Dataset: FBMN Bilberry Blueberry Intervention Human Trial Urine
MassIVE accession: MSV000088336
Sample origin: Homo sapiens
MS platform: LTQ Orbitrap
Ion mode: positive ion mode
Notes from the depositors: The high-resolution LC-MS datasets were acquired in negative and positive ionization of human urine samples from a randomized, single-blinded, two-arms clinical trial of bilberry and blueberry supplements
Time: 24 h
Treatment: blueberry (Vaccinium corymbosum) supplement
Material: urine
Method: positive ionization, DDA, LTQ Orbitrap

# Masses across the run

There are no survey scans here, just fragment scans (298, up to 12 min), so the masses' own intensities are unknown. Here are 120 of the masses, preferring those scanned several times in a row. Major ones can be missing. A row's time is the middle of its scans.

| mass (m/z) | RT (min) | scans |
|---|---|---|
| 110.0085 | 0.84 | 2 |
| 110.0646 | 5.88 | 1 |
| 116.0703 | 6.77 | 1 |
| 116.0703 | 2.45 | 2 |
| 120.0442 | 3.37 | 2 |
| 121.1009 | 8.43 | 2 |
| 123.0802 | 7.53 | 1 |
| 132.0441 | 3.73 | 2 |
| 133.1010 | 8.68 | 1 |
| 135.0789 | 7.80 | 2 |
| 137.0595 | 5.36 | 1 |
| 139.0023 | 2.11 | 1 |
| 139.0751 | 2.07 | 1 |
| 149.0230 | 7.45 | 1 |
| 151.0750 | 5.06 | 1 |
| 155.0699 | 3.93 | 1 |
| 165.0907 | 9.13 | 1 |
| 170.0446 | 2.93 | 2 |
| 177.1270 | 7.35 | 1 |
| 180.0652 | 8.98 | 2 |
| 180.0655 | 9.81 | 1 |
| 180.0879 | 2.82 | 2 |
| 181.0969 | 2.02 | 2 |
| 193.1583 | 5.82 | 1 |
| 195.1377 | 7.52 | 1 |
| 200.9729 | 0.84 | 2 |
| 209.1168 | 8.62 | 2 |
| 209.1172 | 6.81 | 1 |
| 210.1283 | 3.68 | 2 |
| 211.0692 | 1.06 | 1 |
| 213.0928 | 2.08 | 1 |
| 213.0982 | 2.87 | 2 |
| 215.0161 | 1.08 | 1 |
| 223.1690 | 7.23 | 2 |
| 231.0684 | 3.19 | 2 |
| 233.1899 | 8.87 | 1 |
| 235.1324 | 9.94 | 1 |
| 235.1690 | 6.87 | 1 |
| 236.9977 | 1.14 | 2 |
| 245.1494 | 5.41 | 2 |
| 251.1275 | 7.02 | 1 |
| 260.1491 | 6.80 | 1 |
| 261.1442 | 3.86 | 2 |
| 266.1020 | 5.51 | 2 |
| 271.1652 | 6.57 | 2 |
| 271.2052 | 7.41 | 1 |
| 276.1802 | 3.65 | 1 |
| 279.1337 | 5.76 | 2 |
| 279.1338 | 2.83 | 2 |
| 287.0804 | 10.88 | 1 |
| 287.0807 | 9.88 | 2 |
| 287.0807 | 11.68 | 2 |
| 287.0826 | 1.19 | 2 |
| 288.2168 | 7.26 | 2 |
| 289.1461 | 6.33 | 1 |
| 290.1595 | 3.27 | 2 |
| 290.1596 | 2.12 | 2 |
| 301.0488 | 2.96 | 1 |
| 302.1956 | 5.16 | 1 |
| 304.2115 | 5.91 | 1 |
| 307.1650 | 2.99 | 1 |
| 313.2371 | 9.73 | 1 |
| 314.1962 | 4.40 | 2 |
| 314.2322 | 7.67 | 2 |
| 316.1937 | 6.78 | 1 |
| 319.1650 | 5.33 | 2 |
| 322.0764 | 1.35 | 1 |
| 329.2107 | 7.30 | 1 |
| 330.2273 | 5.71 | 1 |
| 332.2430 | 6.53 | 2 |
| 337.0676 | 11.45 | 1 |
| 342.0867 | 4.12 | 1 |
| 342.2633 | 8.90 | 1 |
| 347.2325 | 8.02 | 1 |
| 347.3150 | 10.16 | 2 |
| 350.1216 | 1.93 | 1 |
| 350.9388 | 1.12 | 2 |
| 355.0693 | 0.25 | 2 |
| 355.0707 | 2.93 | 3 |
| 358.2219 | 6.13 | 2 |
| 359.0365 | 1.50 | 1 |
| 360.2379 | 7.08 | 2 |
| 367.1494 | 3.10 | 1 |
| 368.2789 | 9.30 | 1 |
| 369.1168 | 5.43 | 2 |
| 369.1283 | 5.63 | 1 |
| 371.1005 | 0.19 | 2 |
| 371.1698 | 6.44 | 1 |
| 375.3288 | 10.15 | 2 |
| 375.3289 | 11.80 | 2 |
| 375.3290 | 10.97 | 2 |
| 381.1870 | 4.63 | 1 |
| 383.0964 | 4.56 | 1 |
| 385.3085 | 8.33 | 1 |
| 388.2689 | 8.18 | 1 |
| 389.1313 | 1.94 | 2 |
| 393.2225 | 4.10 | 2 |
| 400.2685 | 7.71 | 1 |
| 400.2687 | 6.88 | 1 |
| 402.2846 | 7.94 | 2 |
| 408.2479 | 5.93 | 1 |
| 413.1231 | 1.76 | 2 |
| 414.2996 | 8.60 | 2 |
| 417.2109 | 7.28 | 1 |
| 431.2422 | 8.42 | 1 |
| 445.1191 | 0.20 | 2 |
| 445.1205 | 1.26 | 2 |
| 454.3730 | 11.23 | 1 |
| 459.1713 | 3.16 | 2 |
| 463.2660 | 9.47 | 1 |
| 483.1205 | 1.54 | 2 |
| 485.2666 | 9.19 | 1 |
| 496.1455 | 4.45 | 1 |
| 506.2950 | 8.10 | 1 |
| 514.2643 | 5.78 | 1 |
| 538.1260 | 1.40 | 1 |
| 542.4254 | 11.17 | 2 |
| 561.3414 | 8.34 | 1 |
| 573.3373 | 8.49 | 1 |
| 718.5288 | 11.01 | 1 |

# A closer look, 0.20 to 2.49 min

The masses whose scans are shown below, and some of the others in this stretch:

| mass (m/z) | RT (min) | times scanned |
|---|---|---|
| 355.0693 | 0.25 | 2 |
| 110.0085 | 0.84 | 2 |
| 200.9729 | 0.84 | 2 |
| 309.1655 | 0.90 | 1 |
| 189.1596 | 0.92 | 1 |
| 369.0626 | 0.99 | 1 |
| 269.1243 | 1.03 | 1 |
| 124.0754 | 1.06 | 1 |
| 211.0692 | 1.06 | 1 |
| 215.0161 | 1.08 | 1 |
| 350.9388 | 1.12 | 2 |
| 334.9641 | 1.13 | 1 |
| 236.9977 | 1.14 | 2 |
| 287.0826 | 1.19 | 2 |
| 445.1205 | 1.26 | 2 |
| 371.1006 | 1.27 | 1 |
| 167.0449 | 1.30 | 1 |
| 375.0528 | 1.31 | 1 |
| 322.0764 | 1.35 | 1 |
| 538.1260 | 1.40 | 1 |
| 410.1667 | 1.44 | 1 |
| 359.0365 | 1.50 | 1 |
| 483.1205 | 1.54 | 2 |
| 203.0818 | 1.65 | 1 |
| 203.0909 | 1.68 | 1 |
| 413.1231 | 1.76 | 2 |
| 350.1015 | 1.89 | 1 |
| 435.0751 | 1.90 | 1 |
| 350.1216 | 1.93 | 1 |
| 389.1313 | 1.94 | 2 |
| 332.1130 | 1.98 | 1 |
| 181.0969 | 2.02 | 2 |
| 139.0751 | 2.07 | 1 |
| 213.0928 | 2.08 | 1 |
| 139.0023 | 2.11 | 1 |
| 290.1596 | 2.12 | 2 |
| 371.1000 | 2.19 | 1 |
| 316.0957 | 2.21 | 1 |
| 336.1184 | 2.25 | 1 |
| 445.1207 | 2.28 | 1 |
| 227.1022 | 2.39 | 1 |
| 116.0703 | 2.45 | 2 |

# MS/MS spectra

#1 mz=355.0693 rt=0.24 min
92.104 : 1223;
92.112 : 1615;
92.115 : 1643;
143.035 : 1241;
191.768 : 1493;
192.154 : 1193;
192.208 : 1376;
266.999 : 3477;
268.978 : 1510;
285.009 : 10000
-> Likely siloxane background ion. A better scan would help confirm this.

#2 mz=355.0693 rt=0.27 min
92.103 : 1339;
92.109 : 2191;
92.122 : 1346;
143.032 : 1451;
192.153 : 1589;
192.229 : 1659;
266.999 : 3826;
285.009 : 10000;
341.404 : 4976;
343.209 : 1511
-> Likely siloxane background ion. A better scan would help confirm this.

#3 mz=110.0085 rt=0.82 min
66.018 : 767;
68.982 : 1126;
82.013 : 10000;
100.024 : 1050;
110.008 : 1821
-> Reads as magnesium adduct ion (MgC3H4NO2+).

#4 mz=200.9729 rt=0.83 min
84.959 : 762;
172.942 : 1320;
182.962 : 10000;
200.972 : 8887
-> Likely inorganic or metal-containing ion.

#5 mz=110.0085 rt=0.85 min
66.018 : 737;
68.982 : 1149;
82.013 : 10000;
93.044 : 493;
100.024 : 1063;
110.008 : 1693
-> Reads as magnesium adduct ion (MgC3H4NO2+).

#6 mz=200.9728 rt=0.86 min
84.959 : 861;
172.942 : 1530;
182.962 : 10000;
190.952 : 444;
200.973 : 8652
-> Likely inorganic or metal-containing ion.

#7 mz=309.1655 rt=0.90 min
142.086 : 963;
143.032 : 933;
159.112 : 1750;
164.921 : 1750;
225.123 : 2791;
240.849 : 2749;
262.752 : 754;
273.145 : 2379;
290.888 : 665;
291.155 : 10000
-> [M+H]+ of C12H24N2O7; best candidate, uncertain: fructosyl-lysine, NC(CCCCNCC(=O)C(O)C(O)C(O)CO)C(=O)O. A better scan would help confirm this.
Ranked candidates for C12H24N2O7 [M+H]+: 54% fructosyl-lysine, NC(CCCCNCC(=O)C(O)C(O)C(O)CO)C(=O)O; 3% NC(CCCCNC(C=O)C(O)C(O)C(O)CO)C(=O)O; 3% NCCCCC(NCC1(O)OCC(O)C(O)C1O)C(=O)O; 40% other
Peak assignments: 142.086: C7H12NO2+; 159.112: C7H15N2O2+; 225.123: C11H17N2O3+; 273.145: C12H21N2O5+ (2 H2O lost); 291.155: C12H23N2O6+ (H2O lost)

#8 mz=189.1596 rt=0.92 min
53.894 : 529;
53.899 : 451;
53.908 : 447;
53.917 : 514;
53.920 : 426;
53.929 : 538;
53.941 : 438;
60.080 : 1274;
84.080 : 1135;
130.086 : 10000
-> Composition C9H21N2O2+; not identified further. Class: Carboxylic acids and derivatives.
Ranked candidates for C9H20N2O2 [M]+: 42% Nepsilon,nepsilon,nepsilon-trimethyllysine, C[N+](C)(C)CCCCC(N)C(=O)[O-]; 58% other
Peak assignments: 60.080: C3H10N+; 84.080: C5H10N+; 130.086: C6H12NO2+ (C3H9N lost)

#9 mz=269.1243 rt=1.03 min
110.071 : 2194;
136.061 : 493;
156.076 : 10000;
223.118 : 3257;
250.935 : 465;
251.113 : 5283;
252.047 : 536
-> Likely formula C11H16N4O4 ([M+H]+, ion C11H17N4O4+). Class: Carboxylic acids and derivatives.
Ranked candidates for C11H16N4O4 [M+H]+: 6% Hydroxyprolyl-Histidine, O=C(O)C(Cc1cnc[nH]1)NC(=O)C1CC(O)CN1; 4% N-Acetyl-L-carnosine, CC(=O)NCCC(=O)NC(Cc1cnc[nH]1)C(=O)O; 90% other
Peak assignments: 110.071: C5H8N3+; 156.076: C6H10N3O2+; 223.118: C10H15N4O2+ (CH2O2 lost); 251.113: C11H15N4O3+ (H2O lost)

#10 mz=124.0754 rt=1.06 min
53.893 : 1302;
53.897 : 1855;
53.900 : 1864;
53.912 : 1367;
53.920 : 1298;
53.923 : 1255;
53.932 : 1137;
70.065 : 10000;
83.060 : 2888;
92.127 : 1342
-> Composition C7H10NO+; not identified further. Some main peaks are unassigned, so the spectrum may be mixed.

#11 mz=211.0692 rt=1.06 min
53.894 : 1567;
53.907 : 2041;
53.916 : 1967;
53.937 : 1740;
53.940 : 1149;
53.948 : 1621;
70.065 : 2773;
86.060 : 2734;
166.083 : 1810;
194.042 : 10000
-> Precursor loses NH3 to 194.042. Formula candidates: C7H12N2NaO4+, score 0.08. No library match.

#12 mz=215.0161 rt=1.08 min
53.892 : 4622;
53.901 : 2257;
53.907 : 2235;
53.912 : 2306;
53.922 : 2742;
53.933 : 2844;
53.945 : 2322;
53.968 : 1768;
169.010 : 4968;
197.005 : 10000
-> [M+Na]+ of C6H8O7; best candidate, uncertain: Citric acid, O=C(O)CC(O)(CC(=O)O)C(=O)O. Some main peaks are unassigned, so the spectrum may be mixed.

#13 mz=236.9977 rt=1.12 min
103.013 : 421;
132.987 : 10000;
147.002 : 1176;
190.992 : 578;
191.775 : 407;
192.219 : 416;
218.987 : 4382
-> Comes out with scan 12, and together they fit one molecule, C6H8O7, as [M+Na]+ there and [M+2Na-H]+ here. From this scan alone: Precursor loses H2O to 218.987. Formula candidates: C7H10O5PS+, score 0.16; C8H10ClO4S+, score 0.15. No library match.

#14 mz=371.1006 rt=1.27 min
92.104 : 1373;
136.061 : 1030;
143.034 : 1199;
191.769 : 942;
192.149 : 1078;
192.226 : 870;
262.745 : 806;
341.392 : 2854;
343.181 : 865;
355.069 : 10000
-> Formula: undetermined. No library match.

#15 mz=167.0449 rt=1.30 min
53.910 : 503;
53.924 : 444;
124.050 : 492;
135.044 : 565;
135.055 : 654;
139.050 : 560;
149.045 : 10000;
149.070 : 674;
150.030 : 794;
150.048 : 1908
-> Formula: undetermined. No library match.

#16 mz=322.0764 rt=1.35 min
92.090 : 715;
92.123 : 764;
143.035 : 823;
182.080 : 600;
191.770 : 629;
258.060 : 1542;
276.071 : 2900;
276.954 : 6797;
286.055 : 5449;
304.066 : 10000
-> Tentative composition C11H16NO10+. A better scan would help confirm this.
Peak assignments: 182.080: C9H12NO3+; 258.060: C10H12NO7+ (CH2O2 + H2O lost); 276.071: C10H14NO8+ (CH2O2 lost); 286.055: C11H12NO8+ (2 H2O lost); 304.066: C11H14NO9+ (H2O lost)

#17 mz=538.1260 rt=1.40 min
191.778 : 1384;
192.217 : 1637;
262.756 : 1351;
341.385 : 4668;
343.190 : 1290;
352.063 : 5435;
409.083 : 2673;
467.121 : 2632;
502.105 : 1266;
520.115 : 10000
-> Precursor loses H2O to 520.115, 2 H2O to 502.105, C5H7NO3 to 409.083. Formula: undetermined. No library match.

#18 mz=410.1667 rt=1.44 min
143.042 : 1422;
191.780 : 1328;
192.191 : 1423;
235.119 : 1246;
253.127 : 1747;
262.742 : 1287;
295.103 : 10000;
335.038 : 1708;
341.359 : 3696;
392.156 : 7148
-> [M+H]+ of C17H23N5O7; best candidate, uncertain: Queuosine, N=c1nc(O)c2c(CNC3C=CC(O)C3O)cn(C3OC(CO)C(O)C3O)c2[nH]1.
Ranked candidates for C17H23N5O7 [M+H]+: 51% Queuosine, N=c1nc(O)c2c(CNC3C=CC(O)C3O)cn(C3OC(CO)C(O)C3O)c2[nH]1; 6% NC1=NC(=O)C2C(CNC3C=CC(O)C3O)=CN(C3OC(CO)C(O)C3O)C2=N1; 43% other
Peak assignments: 235.119: C11H15N4O2+; 295.103: C12H15N4O5+; 392.156: C17H22N5O6+ (H2O lost)

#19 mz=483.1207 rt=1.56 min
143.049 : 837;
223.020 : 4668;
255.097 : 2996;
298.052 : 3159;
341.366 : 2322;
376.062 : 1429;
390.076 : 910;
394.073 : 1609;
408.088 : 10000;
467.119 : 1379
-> Precursor loses C2H5NO2 to 408.088. Formula candidates: C18H24N2NaO12+, score 0.11. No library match.

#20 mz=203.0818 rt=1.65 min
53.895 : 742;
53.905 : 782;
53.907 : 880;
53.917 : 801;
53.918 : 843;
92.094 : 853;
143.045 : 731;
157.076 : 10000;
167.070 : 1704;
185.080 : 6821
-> Likely formula C11H10N2O2 ([M+H]+, ion C11H11N2O2+). A better scan would help confirm this.
Peak assignments: 157.076: C10H9N2+ (CH2O2 lost)

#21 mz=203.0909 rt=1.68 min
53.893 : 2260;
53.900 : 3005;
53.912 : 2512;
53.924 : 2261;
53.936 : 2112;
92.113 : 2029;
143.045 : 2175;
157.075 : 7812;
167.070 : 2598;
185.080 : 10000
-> Tentative composition C9H15O5+. This ion alone may not settle the call. Some main peaks are unassigned, so the spectrum may be mixed.

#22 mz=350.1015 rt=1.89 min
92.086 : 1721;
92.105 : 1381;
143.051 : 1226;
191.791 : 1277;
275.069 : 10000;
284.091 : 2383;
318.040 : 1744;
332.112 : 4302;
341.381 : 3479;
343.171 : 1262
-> Precursor loses C2H5NO2 to 275.069. Formula: undetermined. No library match.

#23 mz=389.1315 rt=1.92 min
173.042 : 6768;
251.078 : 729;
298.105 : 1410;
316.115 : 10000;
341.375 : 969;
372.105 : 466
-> [M+Na]+ of C17H22N2O7; best candidate, uncertain: Tryptophan 2-C-mannoside, NC(Cc1c(C2OC(CO)C(O)C(O)C2O)[nH]c2ccccc12)C(=O)O. This ion alone may not settle the call.
Peak assignments: 173.042: C5H10NaO5+; 251.078: C13H12N2NaO2+; 298.105: C15H17NNaO4+ (C2H5NO3 lost); 316.115: C15H19NNaO5+ (C2H3NO2 lost); 372.105: C17H19NNaO7+ (NH3 lost)

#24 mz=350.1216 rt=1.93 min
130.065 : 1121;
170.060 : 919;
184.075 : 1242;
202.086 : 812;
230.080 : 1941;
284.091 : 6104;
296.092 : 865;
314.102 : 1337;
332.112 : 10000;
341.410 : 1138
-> Tentative composition C17H20NO7+. A better scan would help confirm this.
Peak assignments: 130.065: C9H8N+; 170.060: C11H8NO+; 184.075: C12H10NO+; 202.086: C12H12NO2+; 230.080: C13H12NO3+; 284.091: C16H14NO4+; 296.092: C17H14NO4+ (3 H2O lost); 314.102: C17H16NO5+ (2 H2O lost); 332.112: C17H18NO6+ (H2O lost)

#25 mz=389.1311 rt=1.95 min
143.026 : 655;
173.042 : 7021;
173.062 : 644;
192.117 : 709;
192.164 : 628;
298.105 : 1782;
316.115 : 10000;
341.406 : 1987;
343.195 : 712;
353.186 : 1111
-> [M+Na]+ of C17H22N2O7; best candidate, uncertain: Tryptophan 2-C-mannoside, NC(Cc1c(C2OC(CO)C(O)C(O)C2O)[nH]c2ccccc12)C(=O)O. This ion alone may not settle the call.
Peak assignments: 173.042: C5H10NaO5+; 298.105: C15H17NNaO4+ (C2H5NO3 lost); 316.115: C15H19NNaO5+ (C2H3NO2 lost)

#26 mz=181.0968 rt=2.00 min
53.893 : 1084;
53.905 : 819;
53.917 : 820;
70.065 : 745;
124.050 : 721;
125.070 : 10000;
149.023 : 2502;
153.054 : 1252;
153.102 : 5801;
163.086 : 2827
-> Composition C9H13N2O2+; not identified further.
Peak assignments: 70.065: C4H8N+; 125.070: C6H9N2O+ (C3H4O lost); 153.102: C8H13N2O+ (CO lost); 163.086: C9H11N2O+ (H2O lost)

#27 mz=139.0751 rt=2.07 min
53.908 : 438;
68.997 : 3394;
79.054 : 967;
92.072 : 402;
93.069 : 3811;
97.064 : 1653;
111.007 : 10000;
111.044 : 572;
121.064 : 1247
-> Composition C8H11O2+; not identified further.
Peak assignments: 68.997: C3HO2+ (C5H10 lost); 79.054: C6H7+ (C2H4O2 lost); 93.069: C7H9+ (CH2O2 lost); 97.064: C6H9O+ (C2H2O lost); 111.044: C6H7O2+ (C2H4 lost); 121.064: C8H9O+ (H2O lost)

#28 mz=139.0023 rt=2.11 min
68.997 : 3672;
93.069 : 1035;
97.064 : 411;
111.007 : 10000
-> Tentative composition C6H3O4+.
Ranked candidates: 6% 3-hydroxy-7-oxabicyclo[4.1.0]hepta-1(6),3-diene-2,5-dione, O=c1cc(O)c(=O)c2oc1=2 as [M+H]+; 5% cyclohex-5-ene-1,2,3,4-tetrone, O=c1ccc(=O)c(=O)c1=O as [M+H]+; 4% 2,5-Furandicarboxylic acid, O=C(O)c1ccc(C(=O)O)o1 as [M+H-H2O]+; 85% other
Peak assignments: 68.997: C3HO2+ (C3H2O2 lost); 111.007: C5H3O3+ (CO lost)

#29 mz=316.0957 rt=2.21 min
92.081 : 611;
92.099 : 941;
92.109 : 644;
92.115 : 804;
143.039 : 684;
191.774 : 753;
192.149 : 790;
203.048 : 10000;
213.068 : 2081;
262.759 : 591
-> Formula candidates: C12H18N3O5S+, score 0.20. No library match.

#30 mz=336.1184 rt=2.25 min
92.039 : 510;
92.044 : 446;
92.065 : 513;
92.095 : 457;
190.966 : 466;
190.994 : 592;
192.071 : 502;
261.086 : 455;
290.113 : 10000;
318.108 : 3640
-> Likely formula C15H17N3O6 ([M+H]+, ion C15H18N3O6+).
Peak assignments: 261.086: C13H13N2O4+ (C2H5NO2 lost); 290.113: C14H16N3O4+ (CH2O2 lost); 318.108: C15H16N3O5+ (H2O lost)

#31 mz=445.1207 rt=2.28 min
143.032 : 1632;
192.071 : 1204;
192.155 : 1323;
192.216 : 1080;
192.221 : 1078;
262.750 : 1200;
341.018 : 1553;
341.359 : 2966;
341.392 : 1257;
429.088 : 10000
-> Likely siloxane background ion. A better scan would help confirm this.

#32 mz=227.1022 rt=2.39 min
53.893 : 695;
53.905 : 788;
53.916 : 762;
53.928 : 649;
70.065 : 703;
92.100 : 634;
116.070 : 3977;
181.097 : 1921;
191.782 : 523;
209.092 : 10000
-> Composition C10H15N2O4+; not identified further. A better scan would help confirm this.
Peak assignments: 70.065: C4H8N+; 116.070: C5H10NO2+; 181.097: C9H13N2O2+ (CH2O2 lost); 209.092: C10H13N2O3+ (H2O lost)

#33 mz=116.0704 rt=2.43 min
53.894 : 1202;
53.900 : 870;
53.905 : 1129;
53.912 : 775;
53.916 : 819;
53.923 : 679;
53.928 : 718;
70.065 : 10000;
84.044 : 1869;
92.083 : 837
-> Likely formula C5H9NO2 ([M+H]+, ion C5H10NO2+). Class: Carboxylic acids and derivatives.
Ranked candidates for C5H9NO2 [M+H]+: 42% Proline, O=C(O)C1CCCN1; 3% 2-(prop-1-enylamino)acetic acid, CC=CNCC(=O)O; 55% other
Peak assignments: 70.065: C4H8N+ (CH2O2 lost); 84.044: C4H6NO+ (CH4O lost)

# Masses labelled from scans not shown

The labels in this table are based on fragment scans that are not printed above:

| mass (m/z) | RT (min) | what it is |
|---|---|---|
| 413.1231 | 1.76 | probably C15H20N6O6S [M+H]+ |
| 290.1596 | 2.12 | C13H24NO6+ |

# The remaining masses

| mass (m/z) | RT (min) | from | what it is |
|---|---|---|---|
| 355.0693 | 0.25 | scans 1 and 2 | probably a siloxane background ion |
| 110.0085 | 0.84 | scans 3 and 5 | probably a magnesium adduct ion |
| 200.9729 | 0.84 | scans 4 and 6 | probably an inorganic or metal-containing ion |
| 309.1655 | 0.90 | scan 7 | tentatively fructosyl-lysine, C12H24N2O7 [M+H]+ |
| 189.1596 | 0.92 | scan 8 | C9H21N2O2+ |
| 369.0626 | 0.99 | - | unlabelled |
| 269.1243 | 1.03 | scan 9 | probably C11H16N4O4 [M+H]+ |
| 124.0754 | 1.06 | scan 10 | probably C7H10NO+ (the spectrum may be mixed) |
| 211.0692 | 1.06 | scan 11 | unlabelled |
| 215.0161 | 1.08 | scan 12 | tentatively Citric acid, C6H8O7 [M+Na]+ (the spectrum may be mixed) |
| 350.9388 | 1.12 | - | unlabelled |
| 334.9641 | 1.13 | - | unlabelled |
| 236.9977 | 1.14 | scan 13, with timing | probably [M+2Na-H]+ of the molecule that gives 215.0161 (tentatively Citric acid) |
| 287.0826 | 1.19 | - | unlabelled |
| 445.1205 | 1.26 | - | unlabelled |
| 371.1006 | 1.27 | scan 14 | unlabelled |
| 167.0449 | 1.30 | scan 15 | unlabelled |
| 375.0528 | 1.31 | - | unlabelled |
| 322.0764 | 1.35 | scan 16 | tentatively C11H16NO10+ |
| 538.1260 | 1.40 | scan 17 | unlabelled |
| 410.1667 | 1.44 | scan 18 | tentatively Queuosine, C17H23N5O7 [M+H]+ |
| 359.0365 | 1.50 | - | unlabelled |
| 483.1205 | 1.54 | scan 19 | unlabelled |
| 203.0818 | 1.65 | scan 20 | probably C11H10N2O2 [M+H]+ |
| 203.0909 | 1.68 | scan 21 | tentatively C9H15O5+ (the spectrum may be mixed) |
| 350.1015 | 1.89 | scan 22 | unlabelled |
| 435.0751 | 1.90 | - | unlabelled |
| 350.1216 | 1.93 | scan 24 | tentatively C17H20NO7+ |
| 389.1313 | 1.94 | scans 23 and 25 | tentatively Tryptophan 2-C-mannoside, C17H22N2O7 [M+Na]+ |
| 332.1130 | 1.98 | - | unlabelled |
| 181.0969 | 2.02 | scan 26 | C9H13N2O2+ |
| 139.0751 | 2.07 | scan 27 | C8H11O2+ |
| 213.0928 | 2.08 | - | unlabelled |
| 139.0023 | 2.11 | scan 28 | tentatively C6H3O4+ |
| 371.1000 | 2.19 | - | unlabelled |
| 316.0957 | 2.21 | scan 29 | unlabelled |
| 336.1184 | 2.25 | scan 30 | probably C15H17N3O6 [M+H]+ |
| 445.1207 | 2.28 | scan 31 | probably a siloxane background ion |
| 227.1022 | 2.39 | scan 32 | probably C10H15N2O4+ |
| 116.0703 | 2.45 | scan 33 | probably C5H9NO2 [M+H]+ |

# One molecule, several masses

- At 1.08 min, 2 masses probably come from one molecule, tentatively Citric acid (C6H8O7): 215.0161 [M+Na]+ and 236.9977 [M+2Na-H]+.